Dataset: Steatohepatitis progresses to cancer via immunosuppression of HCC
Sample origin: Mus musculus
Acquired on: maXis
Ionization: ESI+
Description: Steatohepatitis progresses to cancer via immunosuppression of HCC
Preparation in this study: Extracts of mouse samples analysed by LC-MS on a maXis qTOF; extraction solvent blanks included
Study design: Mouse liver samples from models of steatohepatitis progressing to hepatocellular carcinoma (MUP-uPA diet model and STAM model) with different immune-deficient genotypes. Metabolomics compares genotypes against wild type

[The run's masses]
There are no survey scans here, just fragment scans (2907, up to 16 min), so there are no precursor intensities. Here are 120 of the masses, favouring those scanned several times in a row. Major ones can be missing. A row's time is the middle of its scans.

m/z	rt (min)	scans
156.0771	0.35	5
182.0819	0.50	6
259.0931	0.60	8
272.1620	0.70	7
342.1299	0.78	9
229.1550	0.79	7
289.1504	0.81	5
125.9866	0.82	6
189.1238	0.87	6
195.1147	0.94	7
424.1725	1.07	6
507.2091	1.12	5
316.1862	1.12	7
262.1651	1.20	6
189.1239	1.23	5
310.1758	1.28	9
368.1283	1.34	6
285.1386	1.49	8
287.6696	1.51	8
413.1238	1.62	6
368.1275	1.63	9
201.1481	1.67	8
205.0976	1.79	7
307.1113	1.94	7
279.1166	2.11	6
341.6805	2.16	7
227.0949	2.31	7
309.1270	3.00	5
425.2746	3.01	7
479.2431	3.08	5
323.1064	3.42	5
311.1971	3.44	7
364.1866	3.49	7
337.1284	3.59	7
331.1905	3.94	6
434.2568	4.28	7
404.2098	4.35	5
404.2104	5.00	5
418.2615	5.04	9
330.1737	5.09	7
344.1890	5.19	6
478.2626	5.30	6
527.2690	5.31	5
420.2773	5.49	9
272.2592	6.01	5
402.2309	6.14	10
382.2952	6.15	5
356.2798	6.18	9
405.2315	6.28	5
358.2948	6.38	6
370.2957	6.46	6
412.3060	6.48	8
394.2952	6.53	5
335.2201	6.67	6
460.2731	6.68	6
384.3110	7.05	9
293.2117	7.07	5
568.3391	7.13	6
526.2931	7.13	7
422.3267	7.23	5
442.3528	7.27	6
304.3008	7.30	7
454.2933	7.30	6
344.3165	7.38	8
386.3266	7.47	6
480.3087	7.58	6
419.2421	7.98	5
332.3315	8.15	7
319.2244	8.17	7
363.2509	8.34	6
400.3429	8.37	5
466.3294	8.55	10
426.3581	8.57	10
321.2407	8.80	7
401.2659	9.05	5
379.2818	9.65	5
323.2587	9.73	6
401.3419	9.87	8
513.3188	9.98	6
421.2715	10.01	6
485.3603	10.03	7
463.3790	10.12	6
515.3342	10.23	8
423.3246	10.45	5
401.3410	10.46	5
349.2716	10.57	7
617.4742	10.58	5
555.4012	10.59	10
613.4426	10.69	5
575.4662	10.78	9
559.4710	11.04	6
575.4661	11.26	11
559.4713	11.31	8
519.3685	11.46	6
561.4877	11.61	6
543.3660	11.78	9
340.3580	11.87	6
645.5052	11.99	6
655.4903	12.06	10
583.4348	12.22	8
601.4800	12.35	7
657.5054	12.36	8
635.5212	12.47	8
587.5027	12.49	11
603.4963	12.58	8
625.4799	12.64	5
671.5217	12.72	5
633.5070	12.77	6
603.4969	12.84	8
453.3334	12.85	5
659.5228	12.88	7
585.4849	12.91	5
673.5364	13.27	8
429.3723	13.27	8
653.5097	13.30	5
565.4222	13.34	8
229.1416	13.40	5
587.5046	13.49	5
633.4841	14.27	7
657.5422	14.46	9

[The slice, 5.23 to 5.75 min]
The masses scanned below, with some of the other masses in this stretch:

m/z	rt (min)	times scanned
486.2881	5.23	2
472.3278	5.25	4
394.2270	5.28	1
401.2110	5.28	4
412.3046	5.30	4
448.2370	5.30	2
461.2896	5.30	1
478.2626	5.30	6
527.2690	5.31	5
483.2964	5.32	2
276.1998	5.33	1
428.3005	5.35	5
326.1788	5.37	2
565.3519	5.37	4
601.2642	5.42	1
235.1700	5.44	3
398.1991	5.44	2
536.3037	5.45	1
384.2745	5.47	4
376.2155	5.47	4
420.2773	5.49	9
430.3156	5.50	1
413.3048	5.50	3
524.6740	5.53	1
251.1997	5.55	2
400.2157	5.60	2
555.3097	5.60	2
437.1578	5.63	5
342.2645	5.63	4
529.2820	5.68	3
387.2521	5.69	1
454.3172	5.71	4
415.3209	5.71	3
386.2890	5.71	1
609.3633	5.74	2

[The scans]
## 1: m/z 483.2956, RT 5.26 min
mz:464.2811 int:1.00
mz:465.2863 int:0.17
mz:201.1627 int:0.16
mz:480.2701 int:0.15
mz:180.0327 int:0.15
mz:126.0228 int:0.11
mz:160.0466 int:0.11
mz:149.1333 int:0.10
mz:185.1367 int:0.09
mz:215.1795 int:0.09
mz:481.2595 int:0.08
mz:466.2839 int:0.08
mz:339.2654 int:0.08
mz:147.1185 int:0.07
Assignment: Fragments with one fitting formula: 149.1333 C11H17+. Candidate ion formulas, none certain: C27H39N4O4+ 0.20. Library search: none.

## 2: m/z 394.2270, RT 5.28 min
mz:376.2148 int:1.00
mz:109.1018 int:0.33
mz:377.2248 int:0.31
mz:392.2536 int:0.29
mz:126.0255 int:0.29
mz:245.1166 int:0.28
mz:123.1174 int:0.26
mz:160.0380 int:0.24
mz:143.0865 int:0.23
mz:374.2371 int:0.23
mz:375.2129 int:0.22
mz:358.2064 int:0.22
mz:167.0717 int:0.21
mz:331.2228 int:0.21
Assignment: Precursor loses H2O to 376.2148, 2 H2O to 358.2064. Fragments with one fitting formula: 123.1174 C9H15+, 109.1018 C8H13+. No formula scored well. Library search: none.

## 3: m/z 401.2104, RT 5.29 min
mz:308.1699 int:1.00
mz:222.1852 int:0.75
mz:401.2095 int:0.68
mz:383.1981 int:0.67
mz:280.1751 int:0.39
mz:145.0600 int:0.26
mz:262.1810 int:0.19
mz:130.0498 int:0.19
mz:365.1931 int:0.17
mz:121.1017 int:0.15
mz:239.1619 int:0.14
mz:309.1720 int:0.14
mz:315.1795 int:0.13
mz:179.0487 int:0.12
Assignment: Precursor loses H2O to 383.1981. Likely formula C19H32N2O5S ([M+H]+, ion C19H33N2O5S+). This scan alone may not settle the call. (p = 0.75)

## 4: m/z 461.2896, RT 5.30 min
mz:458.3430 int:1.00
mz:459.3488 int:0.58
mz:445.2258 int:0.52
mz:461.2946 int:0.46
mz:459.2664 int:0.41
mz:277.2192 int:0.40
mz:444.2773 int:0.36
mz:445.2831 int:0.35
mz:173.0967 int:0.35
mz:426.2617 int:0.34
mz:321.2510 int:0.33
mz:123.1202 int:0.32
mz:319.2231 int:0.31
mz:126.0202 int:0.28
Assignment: Best ion formula, uncertain: C27H41O6+. This scan alone may not settle the call. Much of the strong signal is not assigned to this ion.

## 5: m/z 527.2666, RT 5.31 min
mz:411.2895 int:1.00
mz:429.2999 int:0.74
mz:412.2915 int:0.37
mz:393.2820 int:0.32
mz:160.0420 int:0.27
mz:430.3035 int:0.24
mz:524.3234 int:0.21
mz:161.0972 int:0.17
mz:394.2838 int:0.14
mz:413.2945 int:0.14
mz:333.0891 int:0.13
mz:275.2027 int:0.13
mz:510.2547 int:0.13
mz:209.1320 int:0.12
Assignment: Best ion formula, uncertain: C27H43O8S+. (p = 0.60)

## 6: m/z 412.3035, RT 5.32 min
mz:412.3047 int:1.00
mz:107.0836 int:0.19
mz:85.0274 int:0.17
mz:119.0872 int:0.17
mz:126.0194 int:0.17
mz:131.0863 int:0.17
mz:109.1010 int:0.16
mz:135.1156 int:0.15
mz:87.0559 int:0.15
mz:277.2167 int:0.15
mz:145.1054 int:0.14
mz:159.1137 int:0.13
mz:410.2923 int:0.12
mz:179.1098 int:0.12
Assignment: Best ion formula, uncertain: C23H42NO5+. This scan alone may not settle the call.

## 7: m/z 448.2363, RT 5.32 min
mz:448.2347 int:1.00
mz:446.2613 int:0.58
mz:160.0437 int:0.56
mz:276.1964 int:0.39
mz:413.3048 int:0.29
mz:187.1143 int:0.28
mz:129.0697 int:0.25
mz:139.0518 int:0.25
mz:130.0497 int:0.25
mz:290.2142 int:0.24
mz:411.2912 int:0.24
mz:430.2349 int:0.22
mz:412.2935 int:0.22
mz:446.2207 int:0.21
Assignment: No formula scored well. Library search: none.

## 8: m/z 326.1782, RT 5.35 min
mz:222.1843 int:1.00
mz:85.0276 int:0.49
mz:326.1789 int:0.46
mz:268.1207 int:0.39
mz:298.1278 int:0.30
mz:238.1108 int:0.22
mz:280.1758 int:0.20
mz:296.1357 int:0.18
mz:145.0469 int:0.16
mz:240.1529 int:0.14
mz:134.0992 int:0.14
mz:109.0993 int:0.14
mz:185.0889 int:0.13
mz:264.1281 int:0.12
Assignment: Best ion formula, uncertain: C17H28NO3S+. Another ion of the same compound would help confirm this. (p = 0.78)

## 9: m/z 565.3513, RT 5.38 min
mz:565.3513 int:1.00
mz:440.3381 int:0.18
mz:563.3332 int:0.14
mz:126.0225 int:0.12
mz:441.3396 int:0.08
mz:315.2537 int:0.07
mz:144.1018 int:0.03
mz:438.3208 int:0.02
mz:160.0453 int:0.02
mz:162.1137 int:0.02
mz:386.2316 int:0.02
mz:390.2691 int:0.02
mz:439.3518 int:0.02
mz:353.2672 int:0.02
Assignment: Likely formula C27H52N2O8S ([M+H]+, ion C27H53N2O8S+). This scan alone may not settle the call. (p = 0.89).
Structure candidates for C27H52N2O8S [M+H]+, most likely first:
  C[N+](C)(C)CC(CC(=O)[O-])OC(=O)CCCCCCCCCCCCCCCCC(=O)NCCS(=O)(=O)O (in silico), p=0.18
  something else, p=0.82

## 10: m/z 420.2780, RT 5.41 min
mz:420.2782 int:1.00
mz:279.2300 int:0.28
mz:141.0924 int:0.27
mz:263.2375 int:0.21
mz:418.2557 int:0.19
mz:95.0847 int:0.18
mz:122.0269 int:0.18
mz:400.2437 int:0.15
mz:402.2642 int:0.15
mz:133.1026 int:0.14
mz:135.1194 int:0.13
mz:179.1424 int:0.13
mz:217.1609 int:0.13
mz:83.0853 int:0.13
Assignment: Precursor loses H2O to 402.2642. Best ion formula, uncertain: C24H38NO5+. This scan alone may not settle the call. (p = 0.74)

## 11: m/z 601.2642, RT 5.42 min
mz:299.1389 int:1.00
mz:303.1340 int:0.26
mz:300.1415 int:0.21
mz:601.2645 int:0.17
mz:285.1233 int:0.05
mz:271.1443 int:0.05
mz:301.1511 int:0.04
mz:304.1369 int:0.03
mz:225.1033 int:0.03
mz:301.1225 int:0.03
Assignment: Composition C33H37N4O7+; not identified further. (p = 0.95) Likely class: Tetrapyrroles and derivatives.

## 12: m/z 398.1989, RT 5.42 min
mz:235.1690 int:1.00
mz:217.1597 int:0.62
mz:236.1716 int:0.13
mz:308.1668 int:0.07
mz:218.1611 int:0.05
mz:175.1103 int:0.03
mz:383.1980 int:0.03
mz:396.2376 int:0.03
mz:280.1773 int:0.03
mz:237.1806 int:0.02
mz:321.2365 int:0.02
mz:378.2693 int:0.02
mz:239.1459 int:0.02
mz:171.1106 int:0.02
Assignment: Best ion formula, uncertain: C20H32NO5S+. (p = 0.67)

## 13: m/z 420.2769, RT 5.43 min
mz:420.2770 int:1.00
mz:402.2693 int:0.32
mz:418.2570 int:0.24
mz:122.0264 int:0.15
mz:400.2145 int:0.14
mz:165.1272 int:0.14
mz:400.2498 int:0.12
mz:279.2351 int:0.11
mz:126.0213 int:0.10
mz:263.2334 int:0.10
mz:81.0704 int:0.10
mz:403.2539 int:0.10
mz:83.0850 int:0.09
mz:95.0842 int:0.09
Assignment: Best ion formula, uncertain: C24H38NO5+. This scan alone may not settle the call.

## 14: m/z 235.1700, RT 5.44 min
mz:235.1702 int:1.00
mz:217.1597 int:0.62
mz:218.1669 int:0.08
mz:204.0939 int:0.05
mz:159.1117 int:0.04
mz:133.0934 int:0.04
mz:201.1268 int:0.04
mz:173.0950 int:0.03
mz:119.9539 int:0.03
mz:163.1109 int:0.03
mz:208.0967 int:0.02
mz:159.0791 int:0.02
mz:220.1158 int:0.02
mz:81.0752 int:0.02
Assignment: Precursor loses H2O to 217.1597. Likely formula C15H22O2 ([M+H]+, ion C15H23O2+). (p = 0.89).
Structure candidates for C15H22O2 [M+H]+, most likely first:
  CC1=CCC23OC4OC(CCC2(C)C)C3(C)C14, p=0.13
  Coprinol, Cc1c(O)c2c(c(C)c1CCO)CC(C)(C)C2, p=0.06
  something else, p=0.81

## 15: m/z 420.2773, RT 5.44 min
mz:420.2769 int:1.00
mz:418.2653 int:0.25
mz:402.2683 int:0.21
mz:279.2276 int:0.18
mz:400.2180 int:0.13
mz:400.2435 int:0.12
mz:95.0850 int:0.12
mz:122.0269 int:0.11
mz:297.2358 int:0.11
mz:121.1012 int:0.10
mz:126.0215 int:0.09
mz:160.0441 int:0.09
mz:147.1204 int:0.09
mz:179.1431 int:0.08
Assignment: Precursor loses H2O to 402.2683. Best ion formula, uncertain: C24H38NO5+. This scan alone may not settle the call.

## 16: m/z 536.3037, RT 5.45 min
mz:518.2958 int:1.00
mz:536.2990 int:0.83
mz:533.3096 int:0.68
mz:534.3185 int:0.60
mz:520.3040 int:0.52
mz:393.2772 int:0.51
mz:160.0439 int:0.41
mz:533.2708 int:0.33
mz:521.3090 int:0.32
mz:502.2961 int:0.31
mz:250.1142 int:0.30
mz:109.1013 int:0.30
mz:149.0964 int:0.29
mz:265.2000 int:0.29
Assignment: Precursor loses H2O to 518.2958. Fragments with one fitting formula: 109.1013 C8H13+. No formula scored well. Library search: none.

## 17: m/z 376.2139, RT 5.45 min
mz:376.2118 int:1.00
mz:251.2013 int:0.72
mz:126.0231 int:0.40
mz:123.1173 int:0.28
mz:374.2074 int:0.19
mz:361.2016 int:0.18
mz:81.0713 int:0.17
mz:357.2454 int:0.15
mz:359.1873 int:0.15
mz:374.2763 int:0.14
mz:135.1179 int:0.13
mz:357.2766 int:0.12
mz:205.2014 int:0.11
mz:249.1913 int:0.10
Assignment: Precursor loses NH3 to 359.1873. Best ion formula, uncertain: C18H34NO5S+. This scan alone may not settle the call. (p = 0.77)

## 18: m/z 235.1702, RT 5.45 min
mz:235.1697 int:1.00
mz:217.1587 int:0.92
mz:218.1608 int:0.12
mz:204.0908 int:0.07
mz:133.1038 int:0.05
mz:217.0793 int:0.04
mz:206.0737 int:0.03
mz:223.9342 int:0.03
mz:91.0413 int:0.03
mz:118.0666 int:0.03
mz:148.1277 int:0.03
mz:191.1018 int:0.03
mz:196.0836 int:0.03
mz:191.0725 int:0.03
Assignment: Precursor loses H2O to 217.1587. Likely formula C15H22O2 ([M+H]+, ion C15H23O2+). (p = 0.87).
Structure candidates for C15H22O2 [M+H]+, most likely first:
  Coprinol, Cc1c(O)c2c(c(C)c1CCO)CC(C)(C)C2, p=0.10
  pentacyclo[7.4.1.14,13.02,7.06,12]pentadecane-9,10-diol, OC1CC2C3CC4CC2C2CC1(O)CC3C2C4, p=0.09
  something else, p=0.81

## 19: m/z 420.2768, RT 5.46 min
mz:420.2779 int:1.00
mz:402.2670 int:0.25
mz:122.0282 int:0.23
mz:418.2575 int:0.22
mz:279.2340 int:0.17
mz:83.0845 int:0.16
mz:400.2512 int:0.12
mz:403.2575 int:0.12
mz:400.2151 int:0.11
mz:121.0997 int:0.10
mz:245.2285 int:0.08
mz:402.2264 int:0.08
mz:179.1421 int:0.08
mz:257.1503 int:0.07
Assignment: Precursor loses H2O to 402.2670. Likely formula C21H41NO5S ([M+H]+, ion C21H42NO5S+). (p = 0.78)

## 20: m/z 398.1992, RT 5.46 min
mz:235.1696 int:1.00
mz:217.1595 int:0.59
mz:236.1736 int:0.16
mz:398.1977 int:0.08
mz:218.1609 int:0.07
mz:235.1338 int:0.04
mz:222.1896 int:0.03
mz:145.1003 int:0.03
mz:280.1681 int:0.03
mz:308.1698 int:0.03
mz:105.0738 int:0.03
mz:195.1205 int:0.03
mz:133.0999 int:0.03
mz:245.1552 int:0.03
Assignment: Best ion formula, uncertain: C20H32NO5S+. (p = 0.67)

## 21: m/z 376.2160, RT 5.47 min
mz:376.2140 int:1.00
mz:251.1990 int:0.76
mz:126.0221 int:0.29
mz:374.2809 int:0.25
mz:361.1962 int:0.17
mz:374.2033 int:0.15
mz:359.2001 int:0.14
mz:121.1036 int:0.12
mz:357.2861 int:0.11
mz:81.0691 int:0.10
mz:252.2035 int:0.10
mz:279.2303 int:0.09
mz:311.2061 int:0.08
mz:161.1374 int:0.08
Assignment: Best ion formula, uncertain: C18H34NO5S+. This scan alone may not settle the call. (p = 0.79)

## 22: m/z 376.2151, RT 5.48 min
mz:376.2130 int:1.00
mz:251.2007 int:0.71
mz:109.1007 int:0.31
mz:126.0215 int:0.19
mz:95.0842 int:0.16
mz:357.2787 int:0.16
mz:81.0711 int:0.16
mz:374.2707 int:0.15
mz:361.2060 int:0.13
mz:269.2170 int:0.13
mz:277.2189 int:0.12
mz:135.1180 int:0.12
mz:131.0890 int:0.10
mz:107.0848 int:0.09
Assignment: Best ion formula, uncertain: C18H34NO5S+. This scan alone may not settle the call. (p = 0.80)

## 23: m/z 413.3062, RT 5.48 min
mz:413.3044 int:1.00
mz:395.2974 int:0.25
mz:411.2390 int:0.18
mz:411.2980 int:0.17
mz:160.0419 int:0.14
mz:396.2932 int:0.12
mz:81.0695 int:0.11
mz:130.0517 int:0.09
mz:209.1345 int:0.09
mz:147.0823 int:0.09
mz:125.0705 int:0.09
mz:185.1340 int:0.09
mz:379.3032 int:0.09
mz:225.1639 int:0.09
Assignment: Precursor loses H2O to 395.2974. Best ion formula, uncertain: C27H41O3+.

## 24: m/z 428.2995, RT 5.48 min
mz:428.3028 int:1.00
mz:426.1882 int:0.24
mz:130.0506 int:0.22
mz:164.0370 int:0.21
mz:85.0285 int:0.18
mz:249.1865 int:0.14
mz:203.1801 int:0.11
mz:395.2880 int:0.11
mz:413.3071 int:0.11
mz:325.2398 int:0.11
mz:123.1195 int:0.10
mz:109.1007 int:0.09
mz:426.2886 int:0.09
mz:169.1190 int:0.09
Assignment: Best ion formula, uncertain: C23H42NO6+. This scan alone may not settle the call.

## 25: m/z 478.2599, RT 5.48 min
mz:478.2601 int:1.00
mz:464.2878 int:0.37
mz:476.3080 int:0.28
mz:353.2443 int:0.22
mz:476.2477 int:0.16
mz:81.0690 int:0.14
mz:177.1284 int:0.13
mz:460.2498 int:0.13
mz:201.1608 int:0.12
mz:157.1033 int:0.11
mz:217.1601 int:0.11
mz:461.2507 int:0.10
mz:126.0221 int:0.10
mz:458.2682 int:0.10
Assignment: Precursor loses H2O to 460.2498. Best ion formula, uncertain: C26H40NO5S+. This scan alone may not settle the call.

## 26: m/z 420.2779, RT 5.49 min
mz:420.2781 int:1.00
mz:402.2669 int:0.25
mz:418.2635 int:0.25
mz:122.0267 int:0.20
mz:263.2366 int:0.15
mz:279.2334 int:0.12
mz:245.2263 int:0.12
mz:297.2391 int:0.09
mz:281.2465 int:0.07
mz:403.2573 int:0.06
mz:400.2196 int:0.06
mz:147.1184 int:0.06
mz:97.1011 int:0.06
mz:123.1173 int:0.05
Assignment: Precursor loses H2O to 402.2669. Best ion formula, uncertain: C24H38NO5+. This scan alone may not settle the call. (p = 0.79)

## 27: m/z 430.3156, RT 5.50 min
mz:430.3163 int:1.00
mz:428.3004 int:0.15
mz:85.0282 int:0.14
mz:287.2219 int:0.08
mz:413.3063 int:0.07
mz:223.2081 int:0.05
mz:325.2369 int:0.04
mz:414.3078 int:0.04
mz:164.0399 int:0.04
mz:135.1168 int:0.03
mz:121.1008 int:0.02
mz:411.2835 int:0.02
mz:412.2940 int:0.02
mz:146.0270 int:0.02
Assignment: Best ion formula, uncertain: C23H44NO6+.

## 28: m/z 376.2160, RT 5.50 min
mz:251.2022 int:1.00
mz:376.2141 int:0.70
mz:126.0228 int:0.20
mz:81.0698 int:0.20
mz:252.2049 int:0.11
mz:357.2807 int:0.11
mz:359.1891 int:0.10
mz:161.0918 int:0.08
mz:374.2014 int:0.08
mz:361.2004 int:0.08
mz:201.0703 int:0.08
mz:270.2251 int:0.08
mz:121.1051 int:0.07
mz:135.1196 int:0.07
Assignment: Best ion formula, uncertain: C18H34NO5S+. This scan alone may not settle the call. (p = 0.79)

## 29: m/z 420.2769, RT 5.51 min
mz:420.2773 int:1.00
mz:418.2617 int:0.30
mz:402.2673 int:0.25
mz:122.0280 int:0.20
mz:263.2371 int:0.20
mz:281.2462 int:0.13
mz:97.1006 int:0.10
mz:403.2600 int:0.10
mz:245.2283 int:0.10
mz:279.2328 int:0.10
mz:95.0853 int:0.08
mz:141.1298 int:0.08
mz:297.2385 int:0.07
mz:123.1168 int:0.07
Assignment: Precursor loses H2O to 402.2673. Likely formula C21H41NO5S ([M+H]+, ion C21H42NO5S+). (p = 0.80)

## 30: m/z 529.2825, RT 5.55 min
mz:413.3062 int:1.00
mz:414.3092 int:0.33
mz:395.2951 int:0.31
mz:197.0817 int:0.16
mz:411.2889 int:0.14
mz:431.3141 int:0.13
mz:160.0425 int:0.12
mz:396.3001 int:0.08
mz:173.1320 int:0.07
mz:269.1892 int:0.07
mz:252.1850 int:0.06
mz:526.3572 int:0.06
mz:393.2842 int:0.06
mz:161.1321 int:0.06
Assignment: Peaks explained: 413.3062 C24H45O3S+, 395.2951 C24H43O2S+, 197.0817 C10H13O4+. Best ion formula, uncertain: C27H45O8S+. (p = 0.66) Likely class: Steroids and steroid derivatives.

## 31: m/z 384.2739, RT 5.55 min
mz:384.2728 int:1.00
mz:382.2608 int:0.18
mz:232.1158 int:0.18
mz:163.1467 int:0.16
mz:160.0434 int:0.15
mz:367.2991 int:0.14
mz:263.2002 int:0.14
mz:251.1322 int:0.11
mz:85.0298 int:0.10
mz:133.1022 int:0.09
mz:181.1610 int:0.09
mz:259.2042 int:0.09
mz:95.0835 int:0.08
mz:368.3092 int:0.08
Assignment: Best ion formula, uncertain: C21H38NO5+.

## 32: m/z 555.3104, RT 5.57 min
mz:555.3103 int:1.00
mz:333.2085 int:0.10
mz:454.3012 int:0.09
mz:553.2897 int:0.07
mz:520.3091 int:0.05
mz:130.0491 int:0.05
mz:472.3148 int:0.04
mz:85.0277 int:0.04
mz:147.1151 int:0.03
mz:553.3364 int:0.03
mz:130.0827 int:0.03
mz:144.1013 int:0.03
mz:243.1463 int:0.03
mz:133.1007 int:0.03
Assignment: No formula scored well. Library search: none.

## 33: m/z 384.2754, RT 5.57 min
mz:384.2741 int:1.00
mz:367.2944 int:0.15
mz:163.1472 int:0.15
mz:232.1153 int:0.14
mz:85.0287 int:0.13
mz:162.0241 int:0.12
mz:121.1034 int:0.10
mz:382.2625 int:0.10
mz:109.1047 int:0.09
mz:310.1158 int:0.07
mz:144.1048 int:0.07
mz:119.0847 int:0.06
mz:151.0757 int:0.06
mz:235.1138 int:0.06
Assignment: Best ion formula, uncertain: C21H38NO5+.

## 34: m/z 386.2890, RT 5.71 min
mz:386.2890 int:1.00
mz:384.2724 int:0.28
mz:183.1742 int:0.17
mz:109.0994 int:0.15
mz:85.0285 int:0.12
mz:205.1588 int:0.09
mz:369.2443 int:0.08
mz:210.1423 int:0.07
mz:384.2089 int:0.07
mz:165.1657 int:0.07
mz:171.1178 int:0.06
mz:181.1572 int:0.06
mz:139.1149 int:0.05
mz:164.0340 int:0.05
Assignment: Peaks explained: 205.1588 C14H21O+, 183.1742 C12H23O+, 181.1572 C12H21O+, 171.1178 C13H15+, 109.0994 C8H13+, 85.0285 C4H5O2+. acylcarnitine; CAR 14:1;O; C21H39NO5; [M+H]+.

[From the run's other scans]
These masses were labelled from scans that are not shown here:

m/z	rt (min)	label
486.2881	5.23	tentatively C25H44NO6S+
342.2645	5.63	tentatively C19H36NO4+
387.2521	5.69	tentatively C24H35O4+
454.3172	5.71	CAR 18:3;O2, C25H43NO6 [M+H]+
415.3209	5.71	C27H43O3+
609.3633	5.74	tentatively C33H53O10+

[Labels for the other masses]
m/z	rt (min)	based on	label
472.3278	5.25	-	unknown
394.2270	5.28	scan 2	unknown
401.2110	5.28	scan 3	probably C19H32N2O5S [M+H]+
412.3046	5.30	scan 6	tentatively C23H42NO5+
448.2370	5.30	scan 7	unknown
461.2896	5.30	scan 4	tentatively C27H41O6+ (the spectrum may be mixed)
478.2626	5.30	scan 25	tentatively C26H40NO5S+
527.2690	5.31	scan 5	tentatively C27H43O8S+
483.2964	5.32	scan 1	unknown
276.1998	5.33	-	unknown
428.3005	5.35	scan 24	tentatively C23H42NO6+
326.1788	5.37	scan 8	tentatively C17H28NO3S+
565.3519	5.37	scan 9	probably C27H52N2O8S [M+H]+
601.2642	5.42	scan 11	C33H37N4O7+
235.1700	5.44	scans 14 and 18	probably C15H22O2 [M+H]+
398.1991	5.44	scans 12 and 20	tentatively C20H32NO5S+
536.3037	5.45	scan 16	unknown
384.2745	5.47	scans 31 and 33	tentatively C21H38NO5+
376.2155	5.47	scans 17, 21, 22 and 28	tentatively C18H34NO5S+
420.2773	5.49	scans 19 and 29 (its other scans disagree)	probably C21H41NO5S [M+H]+
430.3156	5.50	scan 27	tentatively C23H44NO6+
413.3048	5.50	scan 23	tentatively C27H41O3+
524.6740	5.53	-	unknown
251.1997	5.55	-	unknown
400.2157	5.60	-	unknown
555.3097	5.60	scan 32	unknown
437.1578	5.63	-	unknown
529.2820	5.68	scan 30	tentatively C27H45O8S+
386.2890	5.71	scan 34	CAR 14:1;O, C21H39NO5 [M+H]+